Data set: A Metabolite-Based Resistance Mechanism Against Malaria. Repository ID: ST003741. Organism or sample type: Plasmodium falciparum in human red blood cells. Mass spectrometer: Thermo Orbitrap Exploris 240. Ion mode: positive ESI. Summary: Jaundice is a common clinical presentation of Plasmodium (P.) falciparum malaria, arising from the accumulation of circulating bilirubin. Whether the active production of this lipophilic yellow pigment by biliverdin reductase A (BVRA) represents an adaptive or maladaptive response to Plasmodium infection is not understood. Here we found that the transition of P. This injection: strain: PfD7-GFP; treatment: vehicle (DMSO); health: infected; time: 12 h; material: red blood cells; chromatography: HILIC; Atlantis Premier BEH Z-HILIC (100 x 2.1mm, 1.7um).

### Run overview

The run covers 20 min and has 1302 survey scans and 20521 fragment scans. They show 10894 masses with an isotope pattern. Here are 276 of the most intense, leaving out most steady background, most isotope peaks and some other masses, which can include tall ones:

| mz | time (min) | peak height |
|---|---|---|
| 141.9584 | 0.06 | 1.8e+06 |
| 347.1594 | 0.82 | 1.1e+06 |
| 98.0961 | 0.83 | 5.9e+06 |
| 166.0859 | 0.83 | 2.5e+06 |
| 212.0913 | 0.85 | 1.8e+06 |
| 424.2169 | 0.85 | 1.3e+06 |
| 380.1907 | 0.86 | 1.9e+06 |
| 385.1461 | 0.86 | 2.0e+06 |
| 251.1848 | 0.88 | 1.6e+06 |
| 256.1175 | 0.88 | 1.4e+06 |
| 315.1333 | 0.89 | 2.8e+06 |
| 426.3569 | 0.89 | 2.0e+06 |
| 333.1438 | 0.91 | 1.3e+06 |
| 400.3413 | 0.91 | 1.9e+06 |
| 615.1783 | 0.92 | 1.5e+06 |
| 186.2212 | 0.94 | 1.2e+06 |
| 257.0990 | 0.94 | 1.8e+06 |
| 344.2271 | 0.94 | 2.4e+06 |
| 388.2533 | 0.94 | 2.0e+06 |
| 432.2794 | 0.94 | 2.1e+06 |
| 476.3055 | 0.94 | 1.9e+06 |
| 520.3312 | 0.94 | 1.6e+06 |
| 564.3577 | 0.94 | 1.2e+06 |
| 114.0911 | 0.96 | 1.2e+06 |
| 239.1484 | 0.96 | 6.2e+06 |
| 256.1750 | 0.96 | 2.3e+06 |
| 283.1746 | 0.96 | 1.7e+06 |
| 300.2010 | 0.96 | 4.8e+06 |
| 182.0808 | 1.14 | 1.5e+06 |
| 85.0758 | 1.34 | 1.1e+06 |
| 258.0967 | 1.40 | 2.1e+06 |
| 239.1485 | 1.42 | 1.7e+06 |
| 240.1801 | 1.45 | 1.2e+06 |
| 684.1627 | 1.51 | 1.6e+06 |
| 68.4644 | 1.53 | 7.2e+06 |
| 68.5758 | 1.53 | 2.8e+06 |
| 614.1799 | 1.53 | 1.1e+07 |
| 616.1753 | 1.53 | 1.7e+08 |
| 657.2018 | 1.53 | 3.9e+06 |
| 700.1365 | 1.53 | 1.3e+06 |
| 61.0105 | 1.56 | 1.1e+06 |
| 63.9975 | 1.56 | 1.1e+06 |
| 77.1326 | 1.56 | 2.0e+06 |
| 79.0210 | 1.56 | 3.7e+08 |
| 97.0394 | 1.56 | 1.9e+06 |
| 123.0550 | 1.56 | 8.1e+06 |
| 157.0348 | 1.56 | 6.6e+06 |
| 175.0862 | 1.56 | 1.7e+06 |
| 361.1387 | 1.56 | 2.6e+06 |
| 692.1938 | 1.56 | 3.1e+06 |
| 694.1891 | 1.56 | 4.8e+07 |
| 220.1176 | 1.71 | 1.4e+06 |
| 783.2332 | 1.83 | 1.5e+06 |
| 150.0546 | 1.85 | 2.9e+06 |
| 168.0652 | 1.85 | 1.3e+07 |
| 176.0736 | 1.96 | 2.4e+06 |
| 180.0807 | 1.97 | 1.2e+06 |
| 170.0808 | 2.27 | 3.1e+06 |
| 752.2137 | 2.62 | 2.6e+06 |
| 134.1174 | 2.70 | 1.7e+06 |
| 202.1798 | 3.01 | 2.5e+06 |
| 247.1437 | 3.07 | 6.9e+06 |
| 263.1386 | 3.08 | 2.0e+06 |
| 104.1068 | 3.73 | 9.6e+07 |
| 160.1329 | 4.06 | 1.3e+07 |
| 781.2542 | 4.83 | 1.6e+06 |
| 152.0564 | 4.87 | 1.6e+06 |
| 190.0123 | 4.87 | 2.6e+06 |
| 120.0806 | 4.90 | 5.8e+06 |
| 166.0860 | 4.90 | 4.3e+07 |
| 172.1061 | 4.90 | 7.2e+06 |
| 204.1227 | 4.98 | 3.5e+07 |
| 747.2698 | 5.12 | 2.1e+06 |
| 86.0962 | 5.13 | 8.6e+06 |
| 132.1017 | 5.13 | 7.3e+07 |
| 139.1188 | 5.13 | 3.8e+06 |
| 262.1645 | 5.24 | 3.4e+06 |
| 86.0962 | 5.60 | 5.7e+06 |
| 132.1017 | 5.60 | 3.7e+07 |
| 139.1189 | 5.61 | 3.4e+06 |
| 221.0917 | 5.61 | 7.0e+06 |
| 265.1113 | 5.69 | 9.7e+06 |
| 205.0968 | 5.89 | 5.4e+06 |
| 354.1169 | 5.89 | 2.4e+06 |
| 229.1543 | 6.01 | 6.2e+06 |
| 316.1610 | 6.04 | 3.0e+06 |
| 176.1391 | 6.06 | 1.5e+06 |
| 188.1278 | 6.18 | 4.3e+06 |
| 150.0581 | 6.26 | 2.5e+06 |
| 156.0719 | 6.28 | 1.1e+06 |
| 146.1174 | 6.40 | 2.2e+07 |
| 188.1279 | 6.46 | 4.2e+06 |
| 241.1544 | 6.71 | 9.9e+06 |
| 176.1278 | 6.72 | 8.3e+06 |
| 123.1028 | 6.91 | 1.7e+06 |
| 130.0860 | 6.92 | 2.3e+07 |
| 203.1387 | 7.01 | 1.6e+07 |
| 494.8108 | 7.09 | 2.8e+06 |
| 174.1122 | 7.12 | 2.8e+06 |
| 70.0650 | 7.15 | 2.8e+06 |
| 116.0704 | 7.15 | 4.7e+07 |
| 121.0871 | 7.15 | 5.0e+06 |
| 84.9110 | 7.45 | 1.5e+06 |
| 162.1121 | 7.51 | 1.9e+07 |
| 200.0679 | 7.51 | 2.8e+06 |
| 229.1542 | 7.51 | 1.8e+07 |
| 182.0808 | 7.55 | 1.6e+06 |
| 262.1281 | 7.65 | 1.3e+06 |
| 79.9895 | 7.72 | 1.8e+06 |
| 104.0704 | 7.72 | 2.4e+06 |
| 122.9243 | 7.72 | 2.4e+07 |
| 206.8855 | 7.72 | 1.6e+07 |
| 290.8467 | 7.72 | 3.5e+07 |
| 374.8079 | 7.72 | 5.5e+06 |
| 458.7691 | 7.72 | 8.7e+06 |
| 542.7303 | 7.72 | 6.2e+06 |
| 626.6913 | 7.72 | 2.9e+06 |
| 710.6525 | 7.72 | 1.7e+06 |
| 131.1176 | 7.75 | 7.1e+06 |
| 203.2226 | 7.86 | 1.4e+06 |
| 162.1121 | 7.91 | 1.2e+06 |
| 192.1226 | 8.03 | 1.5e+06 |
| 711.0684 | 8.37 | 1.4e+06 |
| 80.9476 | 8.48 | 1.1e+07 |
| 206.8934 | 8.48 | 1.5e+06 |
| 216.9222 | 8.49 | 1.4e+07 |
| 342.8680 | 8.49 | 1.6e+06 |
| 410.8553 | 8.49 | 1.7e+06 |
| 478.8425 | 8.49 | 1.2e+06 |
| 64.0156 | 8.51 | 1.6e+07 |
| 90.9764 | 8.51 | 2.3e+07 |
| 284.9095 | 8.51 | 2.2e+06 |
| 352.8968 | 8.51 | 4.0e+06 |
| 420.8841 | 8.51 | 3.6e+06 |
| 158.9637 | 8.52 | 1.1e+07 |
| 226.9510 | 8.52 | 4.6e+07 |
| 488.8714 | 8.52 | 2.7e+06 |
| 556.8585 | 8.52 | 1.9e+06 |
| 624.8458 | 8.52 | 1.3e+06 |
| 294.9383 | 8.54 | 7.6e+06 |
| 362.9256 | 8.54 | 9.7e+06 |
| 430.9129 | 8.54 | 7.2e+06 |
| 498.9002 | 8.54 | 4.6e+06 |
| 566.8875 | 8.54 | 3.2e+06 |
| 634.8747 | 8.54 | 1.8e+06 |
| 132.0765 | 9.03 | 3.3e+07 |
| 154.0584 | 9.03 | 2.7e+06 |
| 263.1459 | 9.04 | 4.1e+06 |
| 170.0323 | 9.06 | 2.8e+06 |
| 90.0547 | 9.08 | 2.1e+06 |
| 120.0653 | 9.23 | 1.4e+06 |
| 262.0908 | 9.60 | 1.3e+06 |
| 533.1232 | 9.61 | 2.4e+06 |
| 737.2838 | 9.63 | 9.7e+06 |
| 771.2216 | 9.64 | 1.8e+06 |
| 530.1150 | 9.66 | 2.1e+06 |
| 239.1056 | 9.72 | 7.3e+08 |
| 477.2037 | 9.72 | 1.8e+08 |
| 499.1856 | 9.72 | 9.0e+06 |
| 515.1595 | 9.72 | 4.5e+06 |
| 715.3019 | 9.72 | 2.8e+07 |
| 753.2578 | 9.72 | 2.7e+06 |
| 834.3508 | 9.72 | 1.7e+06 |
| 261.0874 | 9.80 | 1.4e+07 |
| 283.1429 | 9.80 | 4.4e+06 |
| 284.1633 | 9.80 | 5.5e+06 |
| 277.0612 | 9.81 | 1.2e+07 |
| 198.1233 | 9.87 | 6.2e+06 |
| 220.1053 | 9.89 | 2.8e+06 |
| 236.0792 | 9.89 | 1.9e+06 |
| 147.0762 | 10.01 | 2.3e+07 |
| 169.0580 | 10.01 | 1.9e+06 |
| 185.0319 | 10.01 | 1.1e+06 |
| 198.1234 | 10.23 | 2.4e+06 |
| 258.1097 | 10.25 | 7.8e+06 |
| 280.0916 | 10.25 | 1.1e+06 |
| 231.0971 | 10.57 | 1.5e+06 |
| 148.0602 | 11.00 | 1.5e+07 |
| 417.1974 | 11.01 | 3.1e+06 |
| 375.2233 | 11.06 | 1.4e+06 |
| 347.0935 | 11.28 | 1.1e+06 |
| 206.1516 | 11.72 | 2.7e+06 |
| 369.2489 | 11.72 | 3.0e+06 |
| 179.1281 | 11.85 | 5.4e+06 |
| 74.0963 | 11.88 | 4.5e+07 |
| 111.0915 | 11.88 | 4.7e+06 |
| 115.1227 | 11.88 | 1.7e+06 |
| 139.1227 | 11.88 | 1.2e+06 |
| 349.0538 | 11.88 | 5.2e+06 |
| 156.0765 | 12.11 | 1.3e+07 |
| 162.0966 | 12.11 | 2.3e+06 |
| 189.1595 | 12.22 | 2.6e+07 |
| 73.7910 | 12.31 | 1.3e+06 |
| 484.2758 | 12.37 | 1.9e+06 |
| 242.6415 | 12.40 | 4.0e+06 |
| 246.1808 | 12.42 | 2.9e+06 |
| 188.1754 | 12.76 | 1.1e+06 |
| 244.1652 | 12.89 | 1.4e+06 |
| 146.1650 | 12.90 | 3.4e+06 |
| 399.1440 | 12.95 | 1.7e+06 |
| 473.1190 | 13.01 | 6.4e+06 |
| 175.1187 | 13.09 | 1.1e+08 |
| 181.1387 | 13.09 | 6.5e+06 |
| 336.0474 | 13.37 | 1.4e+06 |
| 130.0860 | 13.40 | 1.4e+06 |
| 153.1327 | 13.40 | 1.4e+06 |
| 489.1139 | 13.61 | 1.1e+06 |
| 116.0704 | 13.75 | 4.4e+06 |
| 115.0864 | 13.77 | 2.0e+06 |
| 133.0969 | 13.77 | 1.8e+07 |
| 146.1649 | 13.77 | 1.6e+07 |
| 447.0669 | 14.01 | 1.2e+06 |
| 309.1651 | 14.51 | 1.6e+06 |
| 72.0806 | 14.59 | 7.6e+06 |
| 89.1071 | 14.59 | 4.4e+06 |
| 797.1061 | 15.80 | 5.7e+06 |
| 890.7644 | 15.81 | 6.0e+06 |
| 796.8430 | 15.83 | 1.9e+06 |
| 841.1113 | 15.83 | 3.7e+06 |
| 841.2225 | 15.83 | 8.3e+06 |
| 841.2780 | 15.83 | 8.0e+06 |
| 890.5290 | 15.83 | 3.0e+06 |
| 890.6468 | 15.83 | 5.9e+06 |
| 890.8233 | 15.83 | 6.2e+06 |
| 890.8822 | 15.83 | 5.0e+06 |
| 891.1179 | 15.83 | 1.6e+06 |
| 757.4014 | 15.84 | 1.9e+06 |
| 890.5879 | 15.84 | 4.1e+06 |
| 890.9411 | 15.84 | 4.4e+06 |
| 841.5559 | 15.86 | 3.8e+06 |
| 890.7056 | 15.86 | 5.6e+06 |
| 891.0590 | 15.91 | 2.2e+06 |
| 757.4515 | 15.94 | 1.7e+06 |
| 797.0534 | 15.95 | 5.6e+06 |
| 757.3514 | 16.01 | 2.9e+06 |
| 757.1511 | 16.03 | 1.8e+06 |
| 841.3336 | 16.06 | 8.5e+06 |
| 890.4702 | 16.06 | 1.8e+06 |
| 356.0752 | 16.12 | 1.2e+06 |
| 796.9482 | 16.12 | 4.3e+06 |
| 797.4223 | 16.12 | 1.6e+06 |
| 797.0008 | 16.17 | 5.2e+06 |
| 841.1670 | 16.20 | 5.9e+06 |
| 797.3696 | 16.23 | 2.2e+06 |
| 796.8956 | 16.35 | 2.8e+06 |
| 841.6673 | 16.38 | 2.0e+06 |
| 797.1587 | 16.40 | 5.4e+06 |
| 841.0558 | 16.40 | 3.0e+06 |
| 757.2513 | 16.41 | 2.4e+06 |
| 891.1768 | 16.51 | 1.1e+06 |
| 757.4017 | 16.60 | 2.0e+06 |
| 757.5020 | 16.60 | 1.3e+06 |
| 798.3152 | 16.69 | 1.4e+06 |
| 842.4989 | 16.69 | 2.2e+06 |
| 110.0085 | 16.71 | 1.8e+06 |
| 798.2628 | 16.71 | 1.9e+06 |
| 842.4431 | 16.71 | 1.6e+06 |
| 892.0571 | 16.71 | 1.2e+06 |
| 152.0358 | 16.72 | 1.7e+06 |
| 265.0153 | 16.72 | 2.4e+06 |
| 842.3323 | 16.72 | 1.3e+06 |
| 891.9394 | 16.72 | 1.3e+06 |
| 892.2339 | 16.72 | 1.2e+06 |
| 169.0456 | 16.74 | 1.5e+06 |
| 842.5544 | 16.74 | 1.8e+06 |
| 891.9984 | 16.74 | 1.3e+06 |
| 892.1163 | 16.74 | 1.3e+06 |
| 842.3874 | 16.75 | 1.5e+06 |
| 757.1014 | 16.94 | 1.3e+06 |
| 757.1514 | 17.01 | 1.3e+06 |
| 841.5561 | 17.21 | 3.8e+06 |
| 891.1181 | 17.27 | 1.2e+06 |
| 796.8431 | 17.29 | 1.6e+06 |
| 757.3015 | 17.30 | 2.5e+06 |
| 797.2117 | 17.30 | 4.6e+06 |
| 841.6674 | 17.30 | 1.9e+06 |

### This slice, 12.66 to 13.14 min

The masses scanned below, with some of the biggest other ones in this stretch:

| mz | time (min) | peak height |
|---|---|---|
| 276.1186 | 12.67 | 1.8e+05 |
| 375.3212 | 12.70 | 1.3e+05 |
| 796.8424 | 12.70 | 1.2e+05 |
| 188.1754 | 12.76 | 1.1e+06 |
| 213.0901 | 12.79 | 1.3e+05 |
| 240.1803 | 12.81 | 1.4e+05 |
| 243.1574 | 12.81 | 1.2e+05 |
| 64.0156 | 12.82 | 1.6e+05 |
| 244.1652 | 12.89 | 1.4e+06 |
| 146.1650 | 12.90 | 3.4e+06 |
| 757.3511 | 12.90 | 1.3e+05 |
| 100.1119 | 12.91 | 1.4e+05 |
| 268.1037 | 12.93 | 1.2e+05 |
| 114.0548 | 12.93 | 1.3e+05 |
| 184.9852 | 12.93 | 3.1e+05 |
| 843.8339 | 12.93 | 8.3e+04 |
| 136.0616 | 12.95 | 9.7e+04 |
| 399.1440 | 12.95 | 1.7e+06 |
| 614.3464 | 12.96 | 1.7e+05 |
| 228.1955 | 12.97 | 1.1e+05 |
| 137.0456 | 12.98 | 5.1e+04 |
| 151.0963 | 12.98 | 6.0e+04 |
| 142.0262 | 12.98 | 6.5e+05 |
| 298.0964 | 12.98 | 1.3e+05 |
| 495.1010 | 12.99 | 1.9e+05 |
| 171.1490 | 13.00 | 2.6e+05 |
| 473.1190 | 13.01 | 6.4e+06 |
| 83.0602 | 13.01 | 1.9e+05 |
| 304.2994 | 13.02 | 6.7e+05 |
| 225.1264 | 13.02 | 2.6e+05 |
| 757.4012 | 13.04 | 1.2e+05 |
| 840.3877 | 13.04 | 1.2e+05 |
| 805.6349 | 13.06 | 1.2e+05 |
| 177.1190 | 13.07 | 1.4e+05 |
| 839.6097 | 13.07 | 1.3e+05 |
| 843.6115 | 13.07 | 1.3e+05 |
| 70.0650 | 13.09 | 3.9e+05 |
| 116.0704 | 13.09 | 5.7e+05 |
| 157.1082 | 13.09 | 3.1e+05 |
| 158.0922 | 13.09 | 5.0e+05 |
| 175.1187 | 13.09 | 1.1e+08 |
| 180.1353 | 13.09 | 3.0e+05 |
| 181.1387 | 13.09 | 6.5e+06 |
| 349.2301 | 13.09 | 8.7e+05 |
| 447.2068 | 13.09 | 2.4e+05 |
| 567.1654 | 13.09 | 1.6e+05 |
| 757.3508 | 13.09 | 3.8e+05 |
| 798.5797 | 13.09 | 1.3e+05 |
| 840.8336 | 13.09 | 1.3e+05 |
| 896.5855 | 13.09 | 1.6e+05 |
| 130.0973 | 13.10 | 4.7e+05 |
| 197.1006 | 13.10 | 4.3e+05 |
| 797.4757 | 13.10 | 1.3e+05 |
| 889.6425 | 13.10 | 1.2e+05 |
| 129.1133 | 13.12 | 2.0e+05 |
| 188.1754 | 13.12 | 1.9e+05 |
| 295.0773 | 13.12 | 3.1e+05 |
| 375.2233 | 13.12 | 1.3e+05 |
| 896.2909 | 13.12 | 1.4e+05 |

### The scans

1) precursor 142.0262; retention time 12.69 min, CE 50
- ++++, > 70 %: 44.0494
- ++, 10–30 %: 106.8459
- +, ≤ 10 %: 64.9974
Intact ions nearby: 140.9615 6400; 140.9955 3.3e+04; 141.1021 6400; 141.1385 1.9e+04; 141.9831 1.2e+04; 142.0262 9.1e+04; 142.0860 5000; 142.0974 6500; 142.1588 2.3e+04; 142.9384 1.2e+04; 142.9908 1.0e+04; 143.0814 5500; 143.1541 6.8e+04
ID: [M+H]+ of C2H8NO4P; best candidate, uncertain: Ethanolamine phosphate, NCCOP(=O)(O)O. Confidence 0.63.
Peak assignments:
44.0494: C2H6N+ loss of H3PO4
Ranked candidates for C2H8NO4P [M+H]+:
Ethanolamine phosphate, NCCOP(=O)(O)O: 0.63
none of these: 0.37

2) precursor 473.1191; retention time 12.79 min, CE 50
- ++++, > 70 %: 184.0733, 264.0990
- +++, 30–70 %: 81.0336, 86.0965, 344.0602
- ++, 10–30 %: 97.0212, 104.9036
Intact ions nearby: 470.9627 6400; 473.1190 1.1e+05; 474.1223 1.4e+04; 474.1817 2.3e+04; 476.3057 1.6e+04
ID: C14H27N4O10P2+; most likely C14H26N4O10P2 as [M+H]+. No structure assigned. Confidence 0.77. Likely class: Organooxygen compounds.
Peak assignments:
81.0336: C5H5O+
86.0965: C5H12N+
184.0733: C5H15NO4P+
264.0990: C10H19NO5P+
Ranked candidates for C14H26N4O10P2 [M+H]+:
C[N+](C)(C)CCOP(=O)(O)OP(=O)([O-])OCC1OC(n2ccc(N)nc2=O)CC1O: 0.31
none of these: 0.69

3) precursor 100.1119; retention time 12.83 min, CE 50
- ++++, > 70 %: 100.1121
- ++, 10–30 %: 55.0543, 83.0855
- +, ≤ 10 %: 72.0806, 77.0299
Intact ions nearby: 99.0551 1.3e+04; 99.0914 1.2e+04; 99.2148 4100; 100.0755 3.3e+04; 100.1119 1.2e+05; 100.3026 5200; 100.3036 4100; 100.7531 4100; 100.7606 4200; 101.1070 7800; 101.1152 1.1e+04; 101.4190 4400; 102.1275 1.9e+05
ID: C6H14N+; most likely C6H13N as [M+H]+. No structure assigned. Confidence 0.87. Likely class: Organonitrogen compounds.
Peak assignments:
55.0543: C4H7+ loss of C2H7N
72.0806: C4H10N+ loss of C2H4
83.0855: C6H11+ loss of NH3
100.1121: C6H14N+ (precursor)
Ranked candidates for C6H13N [M+H]+:
Cyclohexylamine, NC1CCCCC1: 0.12
2,2,3,3-tetramethylaziridine, CC1(C)NC1(C)C: 0.04
none of these: 0.84

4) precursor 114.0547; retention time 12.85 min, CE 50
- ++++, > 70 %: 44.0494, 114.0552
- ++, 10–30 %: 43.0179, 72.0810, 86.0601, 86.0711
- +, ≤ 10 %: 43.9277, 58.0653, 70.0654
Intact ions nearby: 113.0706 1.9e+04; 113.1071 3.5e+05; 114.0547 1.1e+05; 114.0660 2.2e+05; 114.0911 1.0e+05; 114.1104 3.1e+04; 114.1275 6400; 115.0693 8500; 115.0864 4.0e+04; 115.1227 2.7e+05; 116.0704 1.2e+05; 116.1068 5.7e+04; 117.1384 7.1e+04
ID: The ion is C5H8NO2+. Confidence 1.00. The spectrum may be mixed.
Peak assignments:
43.0179: C2H3O+ loss of C3H5NO
44.0494: C2H6N+ loss of C3H2O2
58.0653: C3H8N+ loss of C2O2
70.0654: C4H8N+ loss of CO2
86.0601: C4H8NO+ loss of CO
114.0552: C5H8NO2+ (precursor)
Ranked candidates:
N-acetylalanine, CC(=O)NC(C)C(=O)O as [M+H-H2O]+: 0.27
1-methylpyrrole-2,4-diol, Cn1cc(O)cc1O as [M+H]+: 0.04
none of these: 0.69

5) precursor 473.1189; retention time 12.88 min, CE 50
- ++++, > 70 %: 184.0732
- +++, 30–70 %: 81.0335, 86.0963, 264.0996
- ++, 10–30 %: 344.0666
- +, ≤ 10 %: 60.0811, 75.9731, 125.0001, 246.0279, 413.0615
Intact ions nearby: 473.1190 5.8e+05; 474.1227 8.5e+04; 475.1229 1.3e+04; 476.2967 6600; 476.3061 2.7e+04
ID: C14H27N4O10P2+; most likely C14H26N4O10P2 as [M+H]+. No structure assigned. Confidence 0.78. Likely class: Organooxygen compounds.
Peak assignments:
60.0811: C3H10N+
81.0335: C5H5O+
86.0963: C5H12N+
184.0732: C5H15NO4P+
264.0996: C10H19NO5P+
344.0666: C10H20NO8P2+
413.0615: C11H19N4O9P2+ loss of C3H8O
Ranked candidates for C14H26N4O10P2 [M+H]+:
C[N+](C)(C)CCOP(=O)(O)OP(=O)([O-])OCC1OC(n2ccc(N)nc2=O)CC1O: 0.31
none of these: 0.69

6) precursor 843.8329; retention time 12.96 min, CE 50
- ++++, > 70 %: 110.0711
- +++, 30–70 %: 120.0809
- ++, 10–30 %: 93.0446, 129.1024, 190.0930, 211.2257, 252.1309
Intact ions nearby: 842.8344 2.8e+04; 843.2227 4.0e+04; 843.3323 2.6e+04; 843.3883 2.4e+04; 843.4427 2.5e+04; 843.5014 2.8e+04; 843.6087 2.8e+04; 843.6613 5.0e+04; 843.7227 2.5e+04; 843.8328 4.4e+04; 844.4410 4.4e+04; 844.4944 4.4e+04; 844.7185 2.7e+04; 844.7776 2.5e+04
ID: Fragments with one fitting formula: 129.1024 C6H13N2O+, 120.0809 C8H10N+, 110.0711 C5H8N3+, 93.0446 C5H5N2+. Often a marker: 120.0809 (phenylalanine immonium), 110.0711 (histidine immonium); isomers are possible. No confident formula. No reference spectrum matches. The spectrum may be mixed.

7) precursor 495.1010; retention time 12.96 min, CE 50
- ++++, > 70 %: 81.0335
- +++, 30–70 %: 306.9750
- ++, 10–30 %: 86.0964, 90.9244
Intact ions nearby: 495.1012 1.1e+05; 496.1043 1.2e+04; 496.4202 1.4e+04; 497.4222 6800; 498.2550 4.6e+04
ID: Comes out with scan 2, and together they fit one molecule, C14H26N4O10P2, as [M+H]+ there and [M+Na]+ here. That would make the ion C14H26N4NaO10P2+.
Peak assignments:
81.0335: C5H5O+
86.0964: C5H12N+
306.9750: C7H10NaO8P2+

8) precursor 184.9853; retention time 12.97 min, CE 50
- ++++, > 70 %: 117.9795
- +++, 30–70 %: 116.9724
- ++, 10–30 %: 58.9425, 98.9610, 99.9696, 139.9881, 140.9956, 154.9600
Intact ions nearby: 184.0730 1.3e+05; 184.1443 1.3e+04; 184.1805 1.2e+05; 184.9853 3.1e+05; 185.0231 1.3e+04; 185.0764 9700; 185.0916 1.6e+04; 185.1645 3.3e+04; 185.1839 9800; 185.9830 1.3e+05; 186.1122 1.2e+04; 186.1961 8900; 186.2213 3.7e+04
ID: Reads as inorganic or metal-containing ion. Confidence 0.80.

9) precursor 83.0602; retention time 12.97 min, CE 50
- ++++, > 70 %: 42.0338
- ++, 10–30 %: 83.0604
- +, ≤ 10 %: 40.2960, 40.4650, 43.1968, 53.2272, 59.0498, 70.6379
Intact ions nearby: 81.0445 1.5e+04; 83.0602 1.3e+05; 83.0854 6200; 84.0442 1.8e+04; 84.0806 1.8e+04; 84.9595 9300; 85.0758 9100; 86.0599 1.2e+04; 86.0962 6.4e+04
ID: The ion is C4H7N2+. May be an in-source fragment. Confidence 0.99.
Peak assignments:
42.0338: C2H4N+ loss of C2H3N
83.0604: C4H7N2+ (precursor)

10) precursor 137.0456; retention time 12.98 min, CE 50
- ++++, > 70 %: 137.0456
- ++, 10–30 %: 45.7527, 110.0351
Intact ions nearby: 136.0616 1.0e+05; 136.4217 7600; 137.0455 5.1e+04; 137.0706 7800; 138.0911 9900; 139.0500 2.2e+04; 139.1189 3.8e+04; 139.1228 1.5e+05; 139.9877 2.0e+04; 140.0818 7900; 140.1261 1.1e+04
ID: C5H5N4O+; most likely C5H4N4O as [M+H]+. No structure assigned. This scan alone may not settle the call. Confidence 0.78.
Peak assignments:
110.0351: C4H4N3O+ loss of HCN
137.0456: C5H5N4O+ (precursor)
Ranked candidates for C5H4N4O [M+H]+:
Allopurinol, Oc1ncnc2n[nH]cc12: 0.39
1,8-dihydropurin-6-one, O=c1[nH]cnc2c1=NCN=2: 0.03
8H-purin-2-ol, Oc1ncc2c(n1)=NCN=2: 0.03
none of these: 0.55

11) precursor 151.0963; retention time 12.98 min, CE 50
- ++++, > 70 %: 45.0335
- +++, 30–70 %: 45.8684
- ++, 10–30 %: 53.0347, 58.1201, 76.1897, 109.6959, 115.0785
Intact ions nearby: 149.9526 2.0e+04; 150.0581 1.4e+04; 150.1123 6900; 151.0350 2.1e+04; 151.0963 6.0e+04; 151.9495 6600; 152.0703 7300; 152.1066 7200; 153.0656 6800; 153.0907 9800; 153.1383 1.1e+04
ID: The ion is C6H15O4+. Some main peaks are unassigned, so the spectrum may be mixed.

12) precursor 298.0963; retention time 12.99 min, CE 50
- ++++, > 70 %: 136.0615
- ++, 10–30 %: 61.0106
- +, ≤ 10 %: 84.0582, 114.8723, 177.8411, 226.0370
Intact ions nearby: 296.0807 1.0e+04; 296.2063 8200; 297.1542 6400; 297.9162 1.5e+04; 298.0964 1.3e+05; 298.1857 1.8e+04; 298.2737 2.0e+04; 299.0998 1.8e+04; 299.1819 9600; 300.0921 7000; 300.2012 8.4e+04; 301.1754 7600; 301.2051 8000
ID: [M+H]+ of C11H15N5O3S; a weak lead is 5'-methylthioadenosine, CSCC1OC(n2cnc3c(N)ncnc32)C(O)C1O or something close to it. Confidence 0.56.
Peak assignments:
61.0106: C2H5S+
136.0615: C5H6N5+
Ranked candidates for C11H15N5O3S [M+H]+:
5'-methylthioadenosine, CSCC1OC(n2cnc3c(N)ncnc32)C(O)C1O: 0.28
none of these: 0.72

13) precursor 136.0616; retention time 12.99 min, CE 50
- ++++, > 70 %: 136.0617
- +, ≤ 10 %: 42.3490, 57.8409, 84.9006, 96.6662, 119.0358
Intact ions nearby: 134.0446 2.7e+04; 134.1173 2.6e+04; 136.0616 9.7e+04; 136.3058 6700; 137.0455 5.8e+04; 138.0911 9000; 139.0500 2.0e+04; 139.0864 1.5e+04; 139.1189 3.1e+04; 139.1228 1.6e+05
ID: The ion is C5H6N5+. This scan alone may not settle the call.

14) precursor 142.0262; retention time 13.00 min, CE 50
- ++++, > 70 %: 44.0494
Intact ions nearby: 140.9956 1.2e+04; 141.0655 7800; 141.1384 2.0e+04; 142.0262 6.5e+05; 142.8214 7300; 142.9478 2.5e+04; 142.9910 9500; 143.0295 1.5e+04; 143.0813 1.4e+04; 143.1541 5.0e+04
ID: C2H9NO4P+; most likely C2H8NO4P as [M+H]+. No structure assigned. Confidence 0.75.
Peak assignments:
44.0494: C2H6N+ loss of H3PO4
Ranked candidates for C2H8NO4P [M+H]+:
Ethanolamine phosphate, NCCOP(=O)(O)O: 0.30
none of these: 0.70

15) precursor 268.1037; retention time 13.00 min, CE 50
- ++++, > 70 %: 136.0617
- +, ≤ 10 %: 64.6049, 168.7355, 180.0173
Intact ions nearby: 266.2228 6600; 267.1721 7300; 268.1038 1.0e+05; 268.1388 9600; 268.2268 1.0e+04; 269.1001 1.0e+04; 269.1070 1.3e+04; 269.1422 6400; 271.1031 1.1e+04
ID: C10H14N5O4+; most likely C10H13N5O4 as [M+H]+. No structure assigned. This scan alone may not settle the call. Confidence 0.80.
Peak assignments:
136.0617: C5H6N5+
Ranked candidates for C10H13N5O4 [M+H]+:
Adenosine, Nc1ncnc2c1ncn2C1OC(CO)C(O)C1O: 0.39
2-(hydroxymethyl)-5-(2-imino-1H-purin-9-yl)oxolane-3,4-diol, N=c1nc2c(c[nH]1)ncn2C1OC(CO)C(O)C1O: 0.05
none of these: 0.56

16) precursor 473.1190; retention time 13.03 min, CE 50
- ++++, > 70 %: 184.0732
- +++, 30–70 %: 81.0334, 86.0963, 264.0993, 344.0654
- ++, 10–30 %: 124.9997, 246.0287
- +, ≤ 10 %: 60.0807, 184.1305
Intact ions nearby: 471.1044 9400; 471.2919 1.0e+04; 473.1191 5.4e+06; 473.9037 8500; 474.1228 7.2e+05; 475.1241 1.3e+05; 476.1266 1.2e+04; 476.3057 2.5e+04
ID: C14H27N4O10P2+; most likely C14H26N4O10P2 as [M+H]+. No structure assigned. Confidence 0.78. Likely class: Organooxygen compounds.
Peak assignments:
60.0807: C3H10N+
81.0334: C5H5O+
86.0963: C5H12N+
124.9997: C2H6O4P+
184.0732: C5H15NO4P+
264.0993: C10H19NO5P+
344.0654: C10H20NO8P2+
Ranked candidates for C14H26N4O10P2 [M+H]+:
C[N+](C)(C)CCOP(=O)(O)OP(=O)([O-])OCC1OC(n2ccc(N)nc2=O)CC1O: 0.31
none of these: 0.69

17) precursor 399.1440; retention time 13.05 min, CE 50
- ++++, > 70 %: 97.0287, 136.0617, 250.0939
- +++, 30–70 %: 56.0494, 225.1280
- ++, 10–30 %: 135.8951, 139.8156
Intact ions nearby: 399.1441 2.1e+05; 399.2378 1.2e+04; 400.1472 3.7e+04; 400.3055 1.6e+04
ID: The ion is C15H23N6O5S+. Confidence 0.99.
Peak assignments:
56.0494: C3H6N+
97.0287: C5H5O2+
136.0617: C5H6N5+
250.0939: C10H12N5O3+

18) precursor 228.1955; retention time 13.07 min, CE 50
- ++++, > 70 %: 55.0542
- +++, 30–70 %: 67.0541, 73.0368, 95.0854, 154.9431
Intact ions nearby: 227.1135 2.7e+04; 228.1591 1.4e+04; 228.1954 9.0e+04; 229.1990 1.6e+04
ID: The ion is C13H26NO2+. Confidence 0.99.
Peak assignments:
55.0542: C4H7+
67.0541: C5H7+
95.0854: C7H11+

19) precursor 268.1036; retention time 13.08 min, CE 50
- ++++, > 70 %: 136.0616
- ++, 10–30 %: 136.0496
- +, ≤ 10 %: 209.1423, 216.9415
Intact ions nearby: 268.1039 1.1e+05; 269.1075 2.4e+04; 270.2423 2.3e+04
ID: The ion is C10H14N5O4+. Confidence 0.99.
Peak assignments:
136.0496: C6H6N3O+
136.0616: C5H6N5+
Ranked candidates for C10H13N5O4 [M+H]+:
2-(hydroxymethyl)-5-(2-imino-1H-purin-9-yl)oxolane-3,4-diol, N=c1nc2c(c[nH]1)ncn2C1OC(CO)C(O)C1O: 0.15
Adenosine, Nc1ncnc2c1ncn2C1OC(CO)C(O)C1O: 0.06
2-(6-aminopurin-9-yl)oxane-3,4,5-triol, Nc1ncnc2c1ncn2C1OCC(O)C(O)C1O: 0.04
none of these: 0.75

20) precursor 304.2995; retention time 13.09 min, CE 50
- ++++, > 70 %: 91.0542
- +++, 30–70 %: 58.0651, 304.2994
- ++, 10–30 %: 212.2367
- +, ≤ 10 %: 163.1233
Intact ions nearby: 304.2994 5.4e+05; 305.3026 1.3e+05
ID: [M]+ of C21H38N: Benzododecinium, CCCCCCCCCCCC[N+](C)(C)Cc1ccccc1, or an isomer much like it. Confidence 0.97. Likely class: Benzene and substituted derivatives.
Peak assignments:
58.0651: C3H8N+
91.0542: C7H7+
212.2367: C14H30N+ loss of C7H8
304.2994: C21H38N+ (precursor)

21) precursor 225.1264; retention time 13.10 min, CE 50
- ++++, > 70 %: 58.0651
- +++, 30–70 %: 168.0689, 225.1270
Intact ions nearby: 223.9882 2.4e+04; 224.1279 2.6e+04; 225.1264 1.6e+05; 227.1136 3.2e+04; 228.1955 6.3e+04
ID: The ion is C8H21N2O3S+. Confidence 0.99.
Peak assignments:
58.0651: C3H8N+
168.0689: C5H14NO3S+ loss of C3H7N
225.1270: C8H21N2O3S+ (precursor)

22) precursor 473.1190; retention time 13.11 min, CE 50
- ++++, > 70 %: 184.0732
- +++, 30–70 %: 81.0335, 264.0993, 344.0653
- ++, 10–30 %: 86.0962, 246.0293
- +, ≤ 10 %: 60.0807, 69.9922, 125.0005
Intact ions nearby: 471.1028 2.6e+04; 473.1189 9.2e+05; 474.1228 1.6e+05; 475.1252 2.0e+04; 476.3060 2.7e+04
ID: C14H27N4O10P2+; most likely C14H26N4O10P2 as [M+H]+. No structure assigned. Confidence 0.78.
Peak assignments:
60.0807: C3H10N+
81.0335: C5H5O+
86.0962: C5H12N+
184.0732: C5H15NO4P+
264.0993: C10H19NO5P+
344.0653: C10H20NO8P2+
Ranked candidates for C14H26N4O10P2 [M+H]+:
C[N+](C)(C)CCOP(=O)(O)OP(=O)([O-])OCC1OC(n2ccc(N)nc2=O)CC1O: 0.31
none of these: 0.69

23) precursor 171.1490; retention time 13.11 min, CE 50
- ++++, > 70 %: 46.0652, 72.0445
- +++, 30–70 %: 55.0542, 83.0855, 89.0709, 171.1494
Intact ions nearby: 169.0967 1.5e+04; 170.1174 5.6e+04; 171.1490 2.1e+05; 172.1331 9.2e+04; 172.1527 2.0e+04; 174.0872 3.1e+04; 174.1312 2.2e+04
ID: The ion is C9H19N2O+. Confidence 1.00. Likely class: Organic carbonic acids and derivatives.
Peak assignments:
46.0652: C2H8N+
55.0542: C4H7+
72.0445: C3H6NO+ loss of C6H13N
83.0855: C6H11+ loss of C3H8N2O
89.0709: C3H9N2O+ loss of C6H10
171.1494: C9H19N2O+ (precursor)

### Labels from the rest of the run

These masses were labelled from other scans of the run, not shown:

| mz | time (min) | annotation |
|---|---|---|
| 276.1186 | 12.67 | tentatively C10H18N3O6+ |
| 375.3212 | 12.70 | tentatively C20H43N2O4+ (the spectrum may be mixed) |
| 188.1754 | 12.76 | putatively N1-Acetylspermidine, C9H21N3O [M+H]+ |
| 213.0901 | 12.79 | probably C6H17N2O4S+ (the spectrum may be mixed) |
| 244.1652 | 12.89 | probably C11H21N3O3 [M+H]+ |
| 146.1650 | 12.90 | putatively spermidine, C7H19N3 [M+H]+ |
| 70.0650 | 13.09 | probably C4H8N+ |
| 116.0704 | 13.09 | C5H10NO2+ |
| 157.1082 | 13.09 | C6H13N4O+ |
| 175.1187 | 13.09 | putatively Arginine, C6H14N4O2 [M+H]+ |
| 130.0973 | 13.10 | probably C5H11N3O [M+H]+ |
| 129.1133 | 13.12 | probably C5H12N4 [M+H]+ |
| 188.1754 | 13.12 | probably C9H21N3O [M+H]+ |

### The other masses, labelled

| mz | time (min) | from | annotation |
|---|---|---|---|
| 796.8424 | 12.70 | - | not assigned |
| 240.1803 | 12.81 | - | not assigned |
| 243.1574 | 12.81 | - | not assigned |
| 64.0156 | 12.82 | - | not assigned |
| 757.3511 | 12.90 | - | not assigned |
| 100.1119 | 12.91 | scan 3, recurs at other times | probably C6H13N [M+H]+ (perhaps background, or a peak's tail) |
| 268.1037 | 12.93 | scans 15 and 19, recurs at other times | probably C10H13N5O4 [M+H]+ (perhaps background, or a peak's tail) |
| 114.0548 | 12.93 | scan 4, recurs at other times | C5H8NO2+ (the spectrum may be mixed) (perhaps background, or a peak's tail) |
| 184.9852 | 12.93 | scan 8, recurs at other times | probably an inorganic or metal-containing ion (perhaps background, or a peak's tail) |
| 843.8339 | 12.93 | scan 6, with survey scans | probably an isotope peak of 843.3309 |
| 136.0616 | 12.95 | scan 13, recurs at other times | probably C5H6N5+ (perhaps background, or a peak's tail) |
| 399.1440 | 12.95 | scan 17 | C15H23N6O5S+ |
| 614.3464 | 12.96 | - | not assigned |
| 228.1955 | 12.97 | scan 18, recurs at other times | C13H26NO2+ (perhaps background, or a peak's tail) |
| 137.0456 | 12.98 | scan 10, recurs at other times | probably C5H4N4O [M+H]+ (perhaps background, or a peak's tail) |
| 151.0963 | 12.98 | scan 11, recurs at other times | probably C6H15O4+ (the spectrum may be mixed) (perhaps background, or a peak's tail) |
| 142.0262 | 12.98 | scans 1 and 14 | tentatively Ethanolamine phosphate, C2H8NO4P [M+H]+ |
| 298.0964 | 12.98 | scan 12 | tentatively 5'-methylthioadenosine or an isomer, C11H15N5O3S [M+H]+ |
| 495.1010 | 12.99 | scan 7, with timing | probably [M+Na]+ of the molecule that gives 473.1190 (C14H26N4O10P2) |
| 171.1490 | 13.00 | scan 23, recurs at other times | C9H19N2O+ (perhaps background, or a peak's tail) |
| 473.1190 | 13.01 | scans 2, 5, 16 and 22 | probably C14H26N4O10P2 [M+H]+ |
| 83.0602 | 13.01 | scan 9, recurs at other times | C4H7N2+ (perhaps background, or a peak's tail) |
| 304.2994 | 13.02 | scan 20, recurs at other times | Benzododecinium or an isomer, C21H38N [M]+, usually a lab contaminant (perhaps background, or a peak's tail) |
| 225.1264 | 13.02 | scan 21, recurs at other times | C8H21N2O3S+ (perhaps background, or a peak's tail) |
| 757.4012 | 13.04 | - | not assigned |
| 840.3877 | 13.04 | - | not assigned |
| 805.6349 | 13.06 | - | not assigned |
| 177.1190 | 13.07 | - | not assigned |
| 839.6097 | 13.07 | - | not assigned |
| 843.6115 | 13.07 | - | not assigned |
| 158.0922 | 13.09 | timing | probably [M+H-NH3]+ of the molecule that gives 175.1187 (putatively Arginine) |
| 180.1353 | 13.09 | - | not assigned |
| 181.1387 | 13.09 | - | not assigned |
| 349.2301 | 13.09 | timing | probably [2M+H]+ of the molecule that gives 175.1187 (putatively Arginine) |
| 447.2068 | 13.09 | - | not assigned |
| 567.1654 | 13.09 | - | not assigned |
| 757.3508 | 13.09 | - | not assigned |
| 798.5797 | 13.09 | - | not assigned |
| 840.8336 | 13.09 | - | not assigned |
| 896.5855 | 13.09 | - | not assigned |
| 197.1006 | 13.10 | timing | probably [M+Na]+ of the molecule that gives 175.1187 (putatively Arginine) |
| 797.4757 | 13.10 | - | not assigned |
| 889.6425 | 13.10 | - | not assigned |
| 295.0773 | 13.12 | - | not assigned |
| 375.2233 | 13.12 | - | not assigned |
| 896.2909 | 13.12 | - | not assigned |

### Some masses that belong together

- At 13.01 min, 2 masses probably come from one molecule, C14H26N4O10P2: 473.1190 [M+H]+ and 495.1010 [M+Na]+.
- At 13.09 min, 4 masses probably come from one molecule, putatively Arginine (C6H14N4O2): 175.1187 [M+H]+, 197.1006 [M+Na]+, 349.2301 [2M+H]+ and 158.0922 [M+H-NH3]+.